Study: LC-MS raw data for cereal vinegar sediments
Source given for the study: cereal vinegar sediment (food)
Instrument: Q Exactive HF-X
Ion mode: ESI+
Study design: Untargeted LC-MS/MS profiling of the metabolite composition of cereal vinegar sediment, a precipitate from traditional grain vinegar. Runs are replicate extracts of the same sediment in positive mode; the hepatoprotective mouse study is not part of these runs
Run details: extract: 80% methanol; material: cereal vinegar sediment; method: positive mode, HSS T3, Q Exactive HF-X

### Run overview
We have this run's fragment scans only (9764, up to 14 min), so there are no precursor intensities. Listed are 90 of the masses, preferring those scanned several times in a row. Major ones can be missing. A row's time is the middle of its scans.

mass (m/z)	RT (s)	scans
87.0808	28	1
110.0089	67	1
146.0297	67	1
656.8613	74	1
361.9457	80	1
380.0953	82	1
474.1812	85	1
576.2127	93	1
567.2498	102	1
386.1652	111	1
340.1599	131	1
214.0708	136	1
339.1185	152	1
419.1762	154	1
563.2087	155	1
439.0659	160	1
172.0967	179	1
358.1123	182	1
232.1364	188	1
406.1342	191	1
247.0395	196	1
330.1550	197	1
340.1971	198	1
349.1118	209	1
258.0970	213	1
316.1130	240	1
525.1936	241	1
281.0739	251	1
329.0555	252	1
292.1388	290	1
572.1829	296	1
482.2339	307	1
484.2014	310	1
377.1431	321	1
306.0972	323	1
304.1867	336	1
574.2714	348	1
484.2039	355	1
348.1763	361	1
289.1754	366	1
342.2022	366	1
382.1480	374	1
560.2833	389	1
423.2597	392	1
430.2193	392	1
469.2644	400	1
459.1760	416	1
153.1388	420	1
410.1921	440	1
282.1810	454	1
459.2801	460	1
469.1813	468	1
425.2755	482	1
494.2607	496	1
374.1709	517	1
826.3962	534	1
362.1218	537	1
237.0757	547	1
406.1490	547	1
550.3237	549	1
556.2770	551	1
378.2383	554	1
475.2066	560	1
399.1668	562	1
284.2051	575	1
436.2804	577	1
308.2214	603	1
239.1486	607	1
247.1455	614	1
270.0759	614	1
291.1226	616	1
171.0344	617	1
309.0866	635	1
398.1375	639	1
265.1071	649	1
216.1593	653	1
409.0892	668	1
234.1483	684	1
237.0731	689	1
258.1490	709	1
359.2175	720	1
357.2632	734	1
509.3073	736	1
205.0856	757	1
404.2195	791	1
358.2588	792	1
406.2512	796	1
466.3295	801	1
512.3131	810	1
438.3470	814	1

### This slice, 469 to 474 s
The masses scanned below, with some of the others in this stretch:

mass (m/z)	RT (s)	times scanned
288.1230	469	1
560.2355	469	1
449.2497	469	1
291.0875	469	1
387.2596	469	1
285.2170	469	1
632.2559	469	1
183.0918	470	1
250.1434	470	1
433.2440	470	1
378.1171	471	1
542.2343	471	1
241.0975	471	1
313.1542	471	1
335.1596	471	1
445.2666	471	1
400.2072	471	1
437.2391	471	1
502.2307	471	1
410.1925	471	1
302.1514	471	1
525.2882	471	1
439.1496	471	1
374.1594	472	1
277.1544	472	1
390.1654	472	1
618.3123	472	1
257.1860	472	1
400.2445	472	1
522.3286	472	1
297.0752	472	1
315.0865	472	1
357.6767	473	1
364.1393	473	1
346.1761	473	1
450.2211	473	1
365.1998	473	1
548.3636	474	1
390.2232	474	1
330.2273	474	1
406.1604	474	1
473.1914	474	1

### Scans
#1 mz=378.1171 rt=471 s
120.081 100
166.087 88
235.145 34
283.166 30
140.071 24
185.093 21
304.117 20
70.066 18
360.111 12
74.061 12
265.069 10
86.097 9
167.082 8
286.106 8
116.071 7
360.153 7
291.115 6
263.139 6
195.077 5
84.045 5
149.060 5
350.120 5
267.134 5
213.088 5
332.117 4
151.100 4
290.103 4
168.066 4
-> Fragments with one fitting formula: 140.071 C7H10NO2+, 120.081 C8H10N+, 116.071 C5H10NO2+, 86.097 C5H12N+, 84.045 C4H6NO+, 74.061 C3H8NO+, 70.066 C4H8N+.

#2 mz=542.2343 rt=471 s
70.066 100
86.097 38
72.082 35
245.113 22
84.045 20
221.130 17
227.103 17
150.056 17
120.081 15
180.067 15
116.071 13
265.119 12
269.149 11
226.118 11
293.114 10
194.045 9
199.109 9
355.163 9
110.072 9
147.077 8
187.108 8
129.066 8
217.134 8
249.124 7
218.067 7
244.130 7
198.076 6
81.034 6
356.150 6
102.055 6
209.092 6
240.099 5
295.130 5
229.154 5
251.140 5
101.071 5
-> Fragments with one fitting formula: 147.077 C5H11N2O3+, 129.066 C5H9N2O2+, 120.081 C8H10N+, 116.071 C5H10NO2+, 110.072 C5H8N3+, 102.055 C4H8NO2+, 101.071 C4H9N2O+, 86.097 C5H12N+, 84.045 C4H6NO+, 81.034 C5H5O+, 72.082 C4H10N+, 70.066 C4H8N+.

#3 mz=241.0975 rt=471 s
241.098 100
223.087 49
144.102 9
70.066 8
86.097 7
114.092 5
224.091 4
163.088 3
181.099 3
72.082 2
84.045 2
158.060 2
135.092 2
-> Best ion formula, uncertain: C14H13N2O2+. (p = 0.52).
Assigned peaks: 241.098: C14H13N2O2+ (precursor); 223.087: C14H11N2O+ (loss of H2O); 70.066: C4H8N+

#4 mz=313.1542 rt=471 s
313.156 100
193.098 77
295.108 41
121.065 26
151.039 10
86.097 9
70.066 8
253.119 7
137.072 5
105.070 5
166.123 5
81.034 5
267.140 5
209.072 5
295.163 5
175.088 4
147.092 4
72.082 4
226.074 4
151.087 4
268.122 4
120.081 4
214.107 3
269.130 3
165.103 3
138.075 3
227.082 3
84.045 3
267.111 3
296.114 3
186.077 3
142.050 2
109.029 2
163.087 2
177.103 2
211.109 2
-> Best ion formula, uncertain: C18H21N2O3+. (p = 0.89).
Assigned peaks: 313.156: C18H21N2O3+ (precursor); 269.130: C16H17N2O2+ (loss of C2H4O); 209.072: C13H9N2O+; 193.098: C10H13N2O2+; 175.088: C10H11N2O+; 166.123: C10H16NO+; 165.103: C9H13N2O+; 151.087: C8H11N2O+; 151.039: C8H7O3+; 147.092: C9H11N2+; 137.072: C7H9N2O+; 121.065: C8H9O+; 120.081: C8H10N+; 105.070: C8H9+; 86.097: C5H12N+; 81.034: C5H5O+; 72.082: C4H10N+; 70.066: C4H8N+

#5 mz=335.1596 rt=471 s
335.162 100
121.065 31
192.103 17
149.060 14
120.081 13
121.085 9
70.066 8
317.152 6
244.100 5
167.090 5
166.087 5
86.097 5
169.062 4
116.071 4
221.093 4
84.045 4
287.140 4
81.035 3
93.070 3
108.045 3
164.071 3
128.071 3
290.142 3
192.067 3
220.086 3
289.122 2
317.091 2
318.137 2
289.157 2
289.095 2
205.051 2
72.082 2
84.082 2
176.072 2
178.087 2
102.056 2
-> Likely formula C17H22N2O5 ([M+H]+, ion C17H23N2O5+). (p = 0.71).
Assigned peaks: 335.162: C17H23N2O5+ (precursor); 317.152: C17H21N2O4+ (loss of H2O); 287.140: C16H19N2O3+ (loss of CH4O2); 244.100: C17H12N2+•; 221.093: C11H13N2O3+; 205.051: C11H9O4+; 192.103: C11H14NO2+; 192.067: C10H10NO3+; 178.087: C10H12NO2+; 176.072: C10H10NO2+; 169.062: C7H9N2O3+; 166.087: C9H12NO2+; 164.071: C9H10NO2+; 149.060: C9H9O2+; 128.071: C6H10NO2+; 121.065: C8H9O+; 120.081: C8H10N+; 116.071: C5H10NO2+; 108.045: C6H6NO+; 102.056: C4H8NO2+; 93.070: C7H9+; 86.097: C5H12N+; 84.082: C5H10N+; 84.045: C4H6NO+; 81.035: C5H5O+; 72.082: C4H10N+; 70.066: C4H8N+

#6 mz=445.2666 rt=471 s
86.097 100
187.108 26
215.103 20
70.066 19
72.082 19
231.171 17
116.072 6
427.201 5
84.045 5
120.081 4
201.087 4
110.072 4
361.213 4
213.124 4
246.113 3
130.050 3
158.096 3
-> Likely formula C20H36N4O7 ([M+H]+, ion C20H37N4O7+). (p = 0.99).
Assigned peaks: 231.171: C11H23N2O3+; 215.103: C9H15N2O4+; 187.108: C8H15N2O3+; 120.081: C8H10N+; 116.072: C5H10NO2+; 86.097: C5H12N+; 84.045: C4H6NO+; 72.082: C4H10N+; 70.066: C4H8N+

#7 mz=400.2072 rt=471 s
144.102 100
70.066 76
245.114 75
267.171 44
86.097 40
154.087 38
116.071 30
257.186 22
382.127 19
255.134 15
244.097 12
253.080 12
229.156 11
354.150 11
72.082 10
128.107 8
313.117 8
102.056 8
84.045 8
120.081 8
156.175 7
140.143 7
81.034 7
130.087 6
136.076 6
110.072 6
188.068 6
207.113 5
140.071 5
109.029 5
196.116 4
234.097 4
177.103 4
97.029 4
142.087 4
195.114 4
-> Fragments with one fitting formula: 154.087 C8H12NO2+, 144.102 C7H14NO2+, 140.143 C9H18N+, 140.071 C7H10NO2+, 130.087 C6H12NO2+, 128.107 C7H14NO+, 120.081 C8H10N+, 116.071 C5H10NO2+, 110.072 C5H8N3+, 102.056 C4H8NO2+, 86.097 C5H12N+, 84.045 C4H6NO+, 81.034 C5H5O+, 70.066 C4H8N+. Formula candidates: C18H30N3O7+ 0.41.

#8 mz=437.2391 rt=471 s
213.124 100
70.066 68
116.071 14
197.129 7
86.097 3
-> Likely formula C21H32N4O6 ([M+H]+, ion C21H33N4O6+). (p = 0.98). Likely class: Polypeptides.
Structure candidates for C21H32N4O6 [M+H]+, most likely first: CCC(C)C(NC(=O)C1CCC(=O)N1)C(=O)N1CCCC1C(=O)N1CCCC1C(=O)O (in silico) (7%); CC(C)CC(NC(=O)C1CCC(=O)N1)C(=O)N1CCCC1C(=O)N1CCCC1C(=O)O (in silico) (4%); other (89%)
Assigned peaks: 213.124: C10H17N2O3+; 197.129: C10H17N2O2+; 116.071: C5H10NO2+; 70.066: C4H8N+

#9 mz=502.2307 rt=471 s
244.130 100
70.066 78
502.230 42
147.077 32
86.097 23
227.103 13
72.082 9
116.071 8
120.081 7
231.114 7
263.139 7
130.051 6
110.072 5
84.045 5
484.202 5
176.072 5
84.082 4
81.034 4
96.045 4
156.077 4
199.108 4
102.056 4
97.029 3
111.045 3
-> [M+H]+ of C24H31N5O7; a weak lead is NC(=O)CCC(NC(=O)C1CCCN1C(=O)C(Cc1ccccc1)NC(=O)C1CCC(=O)N1)C(=O)O or something close to it. (p = 0.69). Likely class: Polypeptides.
Assigned peaks: 502.230: C24H32N5O7+ (precursor); 244.130: C10H18N3O4+; 231.114: C13H15N2O2+; 227.103: C10H15N2O4+; 176.072: C10H10NO2+; 147.077: C5H11N2O3+; 130.051: C5H8NO3+; 120.081: C8H10N+; 116.071: C5H10NO2+; 110.072: C5H8N3+; 96.045: C5H6NO+; 86.097: C5H12N+; 84.082: C5H10N+; 84.045: C4H6NO+; 81.034: C5H5O+; 72.082: C4H10N+; 70.066: C4H8N+

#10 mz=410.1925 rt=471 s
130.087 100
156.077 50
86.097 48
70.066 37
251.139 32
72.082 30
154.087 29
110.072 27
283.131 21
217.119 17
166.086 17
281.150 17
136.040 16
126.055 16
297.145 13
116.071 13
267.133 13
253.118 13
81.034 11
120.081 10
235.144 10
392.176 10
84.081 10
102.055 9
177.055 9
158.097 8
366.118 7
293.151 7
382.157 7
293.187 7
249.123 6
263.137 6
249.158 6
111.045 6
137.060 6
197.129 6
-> Fragments with one fitting formula: 158.097 C11H12N+, 156.077 C6H10N3O2+, 154.087 C8H12NO2+, 130.087 C6H12NO2+, 126.055 C6H8NO2+, 120.081 C8H10N+, 116.071 C5H10NO2+, 111.045 C6H7O2+, 110.072 C5H8N3+, 102.055 C4H8NO2+, 86.097 C5H12N+, 84.081 C5H10N+, 81.034 C5H5O+, 72.082 C4H10N+.

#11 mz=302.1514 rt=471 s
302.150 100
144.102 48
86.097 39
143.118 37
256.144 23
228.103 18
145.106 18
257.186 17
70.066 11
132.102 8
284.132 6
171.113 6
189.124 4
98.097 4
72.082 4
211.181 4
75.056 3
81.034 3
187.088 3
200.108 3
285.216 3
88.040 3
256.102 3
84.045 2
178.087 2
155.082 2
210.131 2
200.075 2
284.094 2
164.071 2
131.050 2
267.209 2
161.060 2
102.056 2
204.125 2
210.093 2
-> Fragments with one fitting formula: 144.102 C7H14NO2+, 143.118 C7H15N2O+, 132.102 C6H14NO2+, 98.097 C6H12N+, 88.040 C3H6NO2+, 86.097 C5H12N+, 84.045 C4H6NO+, 81.034 C5H5O+, 75.056 C2H7N2O+, 72.082 C4H10N+, 70.066 C4H8N+.

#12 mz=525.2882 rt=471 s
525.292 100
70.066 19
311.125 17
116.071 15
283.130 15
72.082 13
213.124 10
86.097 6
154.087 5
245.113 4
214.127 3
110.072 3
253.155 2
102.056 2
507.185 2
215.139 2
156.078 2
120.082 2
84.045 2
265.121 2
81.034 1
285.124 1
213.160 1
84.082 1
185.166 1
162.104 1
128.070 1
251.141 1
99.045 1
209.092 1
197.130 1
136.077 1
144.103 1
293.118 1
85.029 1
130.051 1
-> Fragments with one fitting formula: 156.078 C6H10N3O2+, 154.087 C8H12NO2+, 136.077 C8H10NO+, 130.051 C5H8NO3+, 120.082 C8H10N+, 116.071 C5H10NO2+, 110.072 C5H8N3+, 102.056 C4H8NO2+, 99.045 C5H7O2+, 86.097 C5H12N+, 85.029 C4H5O2+, 84.082 C5H10N+, 84.045 C4H6NO+, 81.034 C5H5O+, 72.082 C4H10N+, 70.066 C4H8N+.

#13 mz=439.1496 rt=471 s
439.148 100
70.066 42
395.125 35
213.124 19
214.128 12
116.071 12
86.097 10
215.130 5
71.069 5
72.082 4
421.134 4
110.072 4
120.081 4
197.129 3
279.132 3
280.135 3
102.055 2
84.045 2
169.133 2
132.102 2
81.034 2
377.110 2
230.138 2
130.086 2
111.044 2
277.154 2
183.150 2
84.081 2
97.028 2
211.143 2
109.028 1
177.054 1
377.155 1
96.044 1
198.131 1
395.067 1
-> Fragments with one fitting formula: 120.081 C8H10N+, 116.071 C5H10NO2+, 110.072 C5H8N3+, 102.055 C4H8NO2+, 86.097 C5H12N+, 84.045 C4H6NO+, 70.066 C4H8N+.

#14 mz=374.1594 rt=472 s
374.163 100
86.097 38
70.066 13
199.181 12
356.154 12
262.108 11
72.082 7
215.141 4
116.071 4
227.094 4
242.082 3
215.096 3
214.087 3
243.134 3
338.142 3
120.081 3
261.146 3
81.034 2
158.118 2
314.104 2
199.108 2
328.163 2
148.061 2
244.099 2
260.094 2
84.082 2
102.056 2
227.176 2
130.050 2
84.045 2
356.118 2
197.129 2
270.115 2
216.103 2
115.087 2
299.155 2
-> Likely formula C20H23NO6 ([M+H]+, ion C20H24NO6+). (p = 0.82).
Assigned peaks: 374.163: C20H24NO6+ (precursor); 314.104: C17H16NO5+ (loss of C3H8O); 262.108: C14H16NO4+; 260.094: C14H14NO4+; 244.099: C14H14NO3+; 242.082: C14H12NO3+; 216.103: C13H14NO2+; 214.087: C13H12NO2+; 158.118: C8H16NO2+; 148.061: C5H10NO4+; 130.050: C5H8NO3+; 120.081: C8H10N+; 116.071: C5H10NO2+; 102.056: C4H8NO2+; 86.097: C5H12N+; 84.082: C5H10N+; 84.045: C4H6NO+; 81.034: C5H5O+; 72.082: C4H10N+; 70.066: C4H8N+

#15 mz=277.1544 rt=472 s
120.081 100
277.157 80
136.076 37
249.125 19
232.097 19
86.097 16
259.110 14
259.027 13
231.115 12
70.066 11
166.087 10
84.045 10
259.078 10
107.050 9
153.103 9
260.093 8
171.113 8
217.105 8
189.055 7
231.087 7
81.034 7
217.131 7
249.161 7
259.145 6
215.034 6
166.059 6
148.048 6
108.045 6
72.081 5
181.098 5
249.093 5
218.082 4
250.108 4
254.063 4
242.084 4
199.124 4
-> Best ion formula, uncertain: C15H21N2O3+. May be an in-source fragment. (p = 0.84).
Assigned peaks: 277.157: C15H21N2O3+ (precursor); 259.145: C15H19N2O2+ (loss of H2O); 249.161: C14H21N2O2+ (loss of CO); 249.125: C13H17N2O3+ (loss of C2H4); 232.097: C13H14NO3+ (loss of C2H7N); 231.115: C13H15N2O2+ (loss of C2H6O); 218.082: C12H12NO3+ (loss of C3H9N); 199.124: C13H15N2+ (loss of C2H6O3); 189.055: C11H9O3+ (loss of C4H12N2); 181.098: C9H13N2O2+ (loss of C6H8O); 171.113: C8H15N2O2+; 166.087: C9H12NO2+; 153.103: C8H13N2O+; 136.076: C8H10NO+; 120.081: C8H10N+; 108.045: C6H6NO+; 107.050: C7H7O+; 86.097: C5H12N+; 84.045: C4H6NO+; 81.034: C5H5O+; 72.081: C4H10N+; 70.066: C4H8N+

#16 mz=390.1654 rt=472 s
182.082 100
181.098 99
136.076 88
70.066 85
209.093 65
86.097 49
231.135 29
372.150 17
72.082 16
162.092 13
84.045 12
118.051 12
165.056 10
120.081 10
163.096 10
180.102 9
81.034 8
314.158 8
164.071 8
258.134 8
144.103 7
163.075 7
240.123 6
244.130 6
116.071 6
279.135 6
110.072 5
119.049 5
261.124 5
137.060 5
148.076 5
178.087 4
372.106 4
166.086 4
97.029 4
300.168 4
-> Best ion formula, uncertain: C19H24N3O6+. (p = 0.53).
Assigned peaks: 279.135: C14H19N2O4+; 261.124: C14H17N2O3+; 244.130: C10H18N3O4+; 240.123: C12H18NO4+; 231.135: C10H19N2O4+; 209.093: C10H13N2O3+; 182.082: C9H12NO3+; 181.098: C9H13N2O2+; 180.102: C10H14NO2+; 178.087: C10H12NO2+; 166.086: C9H12NO2+; 165.056: C9H9O3+; 164.071: C9H10NO2+; 163.075: C10H11O2+; 162.092: C10H12NO+; 148.076: C9H10NO+; 144.103: C7H14NO2+; 137.060: C8H9O2+; 136.076: C8H10NO+; 120.081: C8H10N+; 119.049: C8H7O+; 118.051: C4H8NO3+; 116.071: C5H10NO2+; 110.072: C5H8N3+; 86.097: C5H12N+; 84.045: C4H6NO+; 81.034: C5H5O+; 72.082: C4H10N+; 70.066: C4H8N+

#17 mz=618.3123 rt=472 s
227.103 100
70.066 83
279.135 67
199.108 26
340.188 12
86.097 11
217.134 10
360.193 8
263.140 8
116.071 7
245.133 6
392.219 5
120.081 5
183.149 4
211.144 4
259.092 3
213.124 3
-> [M+H]+ of C30H43N5O9; a weak lead is CC(C)CC(NC(=O)C(CCC(=O)O)NC(=O)C1CCCN1)C(=O)N1CCCC1C(=O)NC(Cc1ccc(O)cc1)C(=O)O or something close to it. (p = 0.52). Likely class: Polypeptides.
Assigned peaks: 392.219: C20H30N3O5+; 360.193: C19H26N3O4+; 340.188: C16H26N3O5+; 279.135: C14H19N2O4+; 263.140: C14H19N2O3+; 245.133: C19H17+; 227.103: C10H15N2O4+; 217.134: C13H17N2O+; 199.108: C9H15N2O3+; 183.149: C10H19N2O+; 120.081: C8H10N+; 116.071: C5H10NO2+; 86.097: C5H12N+; 70.066: C4H8N+

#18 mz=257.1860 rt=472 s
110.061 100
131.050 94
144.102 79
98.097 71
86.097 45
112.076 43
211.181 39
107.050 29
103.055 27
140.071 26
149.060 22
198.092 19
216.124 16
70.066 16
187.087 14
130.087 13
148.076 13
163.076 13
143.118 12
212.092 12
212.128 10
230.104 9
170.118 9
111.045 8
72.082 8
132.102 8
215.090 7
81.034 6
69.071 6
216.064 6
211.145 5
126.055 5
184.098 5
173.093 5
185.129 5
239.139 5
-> Likely formula C13H24N2O3 ([M+H]+, ion C13H25N2O3+). (p = 0.95). Likely class: Carboxylic acids and derivatives.
Assigned peaks: 212.128: C11H18NO3+ (loss of C2H7N); 211.181: C12H23N2O+ (loss of CH2O2); 211.145: C11H19N2O2+ (loss of C2H6O); 185.129: C9H17N2O2+ (loss of C4H8O); 184.098: C9H14NO3+ (loss of C4H11N); 173.093: C7H13N2O3+ (loss of C6H12); 170.118: C9H16NO2+ (loss of C4H9NO); 144.102: C7H14NO2+; 143.118: C7H15N2O+; 140.071: C7H10NO2+; 132.102: C6H14NO2+; 131.050: C9H7O+; 130.087: C6H12NO2+; 126.055: C6H8NO2+; 112.076: C6H10NO+; 111.045: C6H7O2+; 110.061: C6H8NO+; 107.050: C7H7O+; 103.055: C8H7+; 98.097: C6H12N+; 86.097: C5H12N+; 81.034: C5H5O+; 72.082: C4H10N+; 70.066: C4H8N+; 69.071: C5H9+

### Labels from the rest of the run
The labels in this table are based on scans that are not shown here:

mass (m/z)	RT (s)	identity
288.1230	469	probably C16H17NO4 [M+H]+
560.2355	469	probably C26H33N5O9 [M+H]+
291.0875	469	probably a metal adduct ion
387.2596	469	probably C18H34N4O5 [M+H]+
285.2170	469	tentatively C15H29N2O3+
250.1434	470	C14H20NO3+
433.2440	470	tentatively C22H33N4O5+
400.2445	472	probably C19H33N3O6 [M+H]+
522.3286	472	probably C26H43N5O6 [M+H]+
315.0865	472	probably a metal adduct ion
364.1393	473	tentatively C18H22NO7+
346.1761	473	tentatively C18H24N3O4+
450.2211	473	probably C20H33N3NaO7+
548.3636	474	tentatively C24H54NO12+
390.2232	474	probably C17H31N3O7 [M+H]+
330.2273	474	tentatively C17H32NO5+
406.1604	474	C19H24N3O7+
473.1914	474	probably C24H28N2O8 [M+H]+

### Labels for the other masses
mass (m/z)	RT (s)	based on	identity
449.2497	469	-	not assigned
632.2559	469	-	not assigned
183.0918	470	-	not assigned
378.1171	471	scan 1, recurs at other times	not assigned (perhaps background, or a peak's tail)
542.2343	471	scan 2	not assigned
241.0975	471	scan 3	tentatively C14H13N2O2+
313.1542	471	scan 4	tentatively C18H21N2O3+
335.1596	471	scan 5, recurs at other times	probably C17H22N2O5 [M+H]+ (perhaps background, or a peak's tail)
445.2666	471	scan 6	probably C20H36N4O7 [M+H]+
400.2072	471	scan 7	not assigned
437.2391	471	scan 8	probably C21H32N4O6 [M+H]+
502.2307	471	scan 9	tentatively NC(=O)CCC(NC(=O)C1CCCN1C(=O)C(Cc1ccccc1)NC(=O)C1CCC(=O)N1)C(=O)O or an isomer, C24H31N5O7 [M+H]+
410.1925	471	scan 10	not assigned
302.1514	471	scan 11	not assigned
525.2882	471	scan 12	not assigned
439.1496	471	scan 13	not assigned
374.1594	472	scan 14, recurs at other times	probably C20H23NO6 [M+H]+ (perhaps background, or a peak's tail)
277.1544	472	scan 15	tentatively C15H21N2O3+
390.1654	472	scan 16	tentatively C19H24N3O6+
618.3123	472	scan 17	tentatively CC(C)CC(NC(=O)C(CCC(=O)O)NC(=O)C1CCCN1)C(=O)N1CCCC1C(=O)NC(Cc1ccc(O)cc1)C(=O)O or an isomer, C30H43N5O9 [M+H]+
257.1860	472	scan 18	probably C13H24N2O3 [M+H]+
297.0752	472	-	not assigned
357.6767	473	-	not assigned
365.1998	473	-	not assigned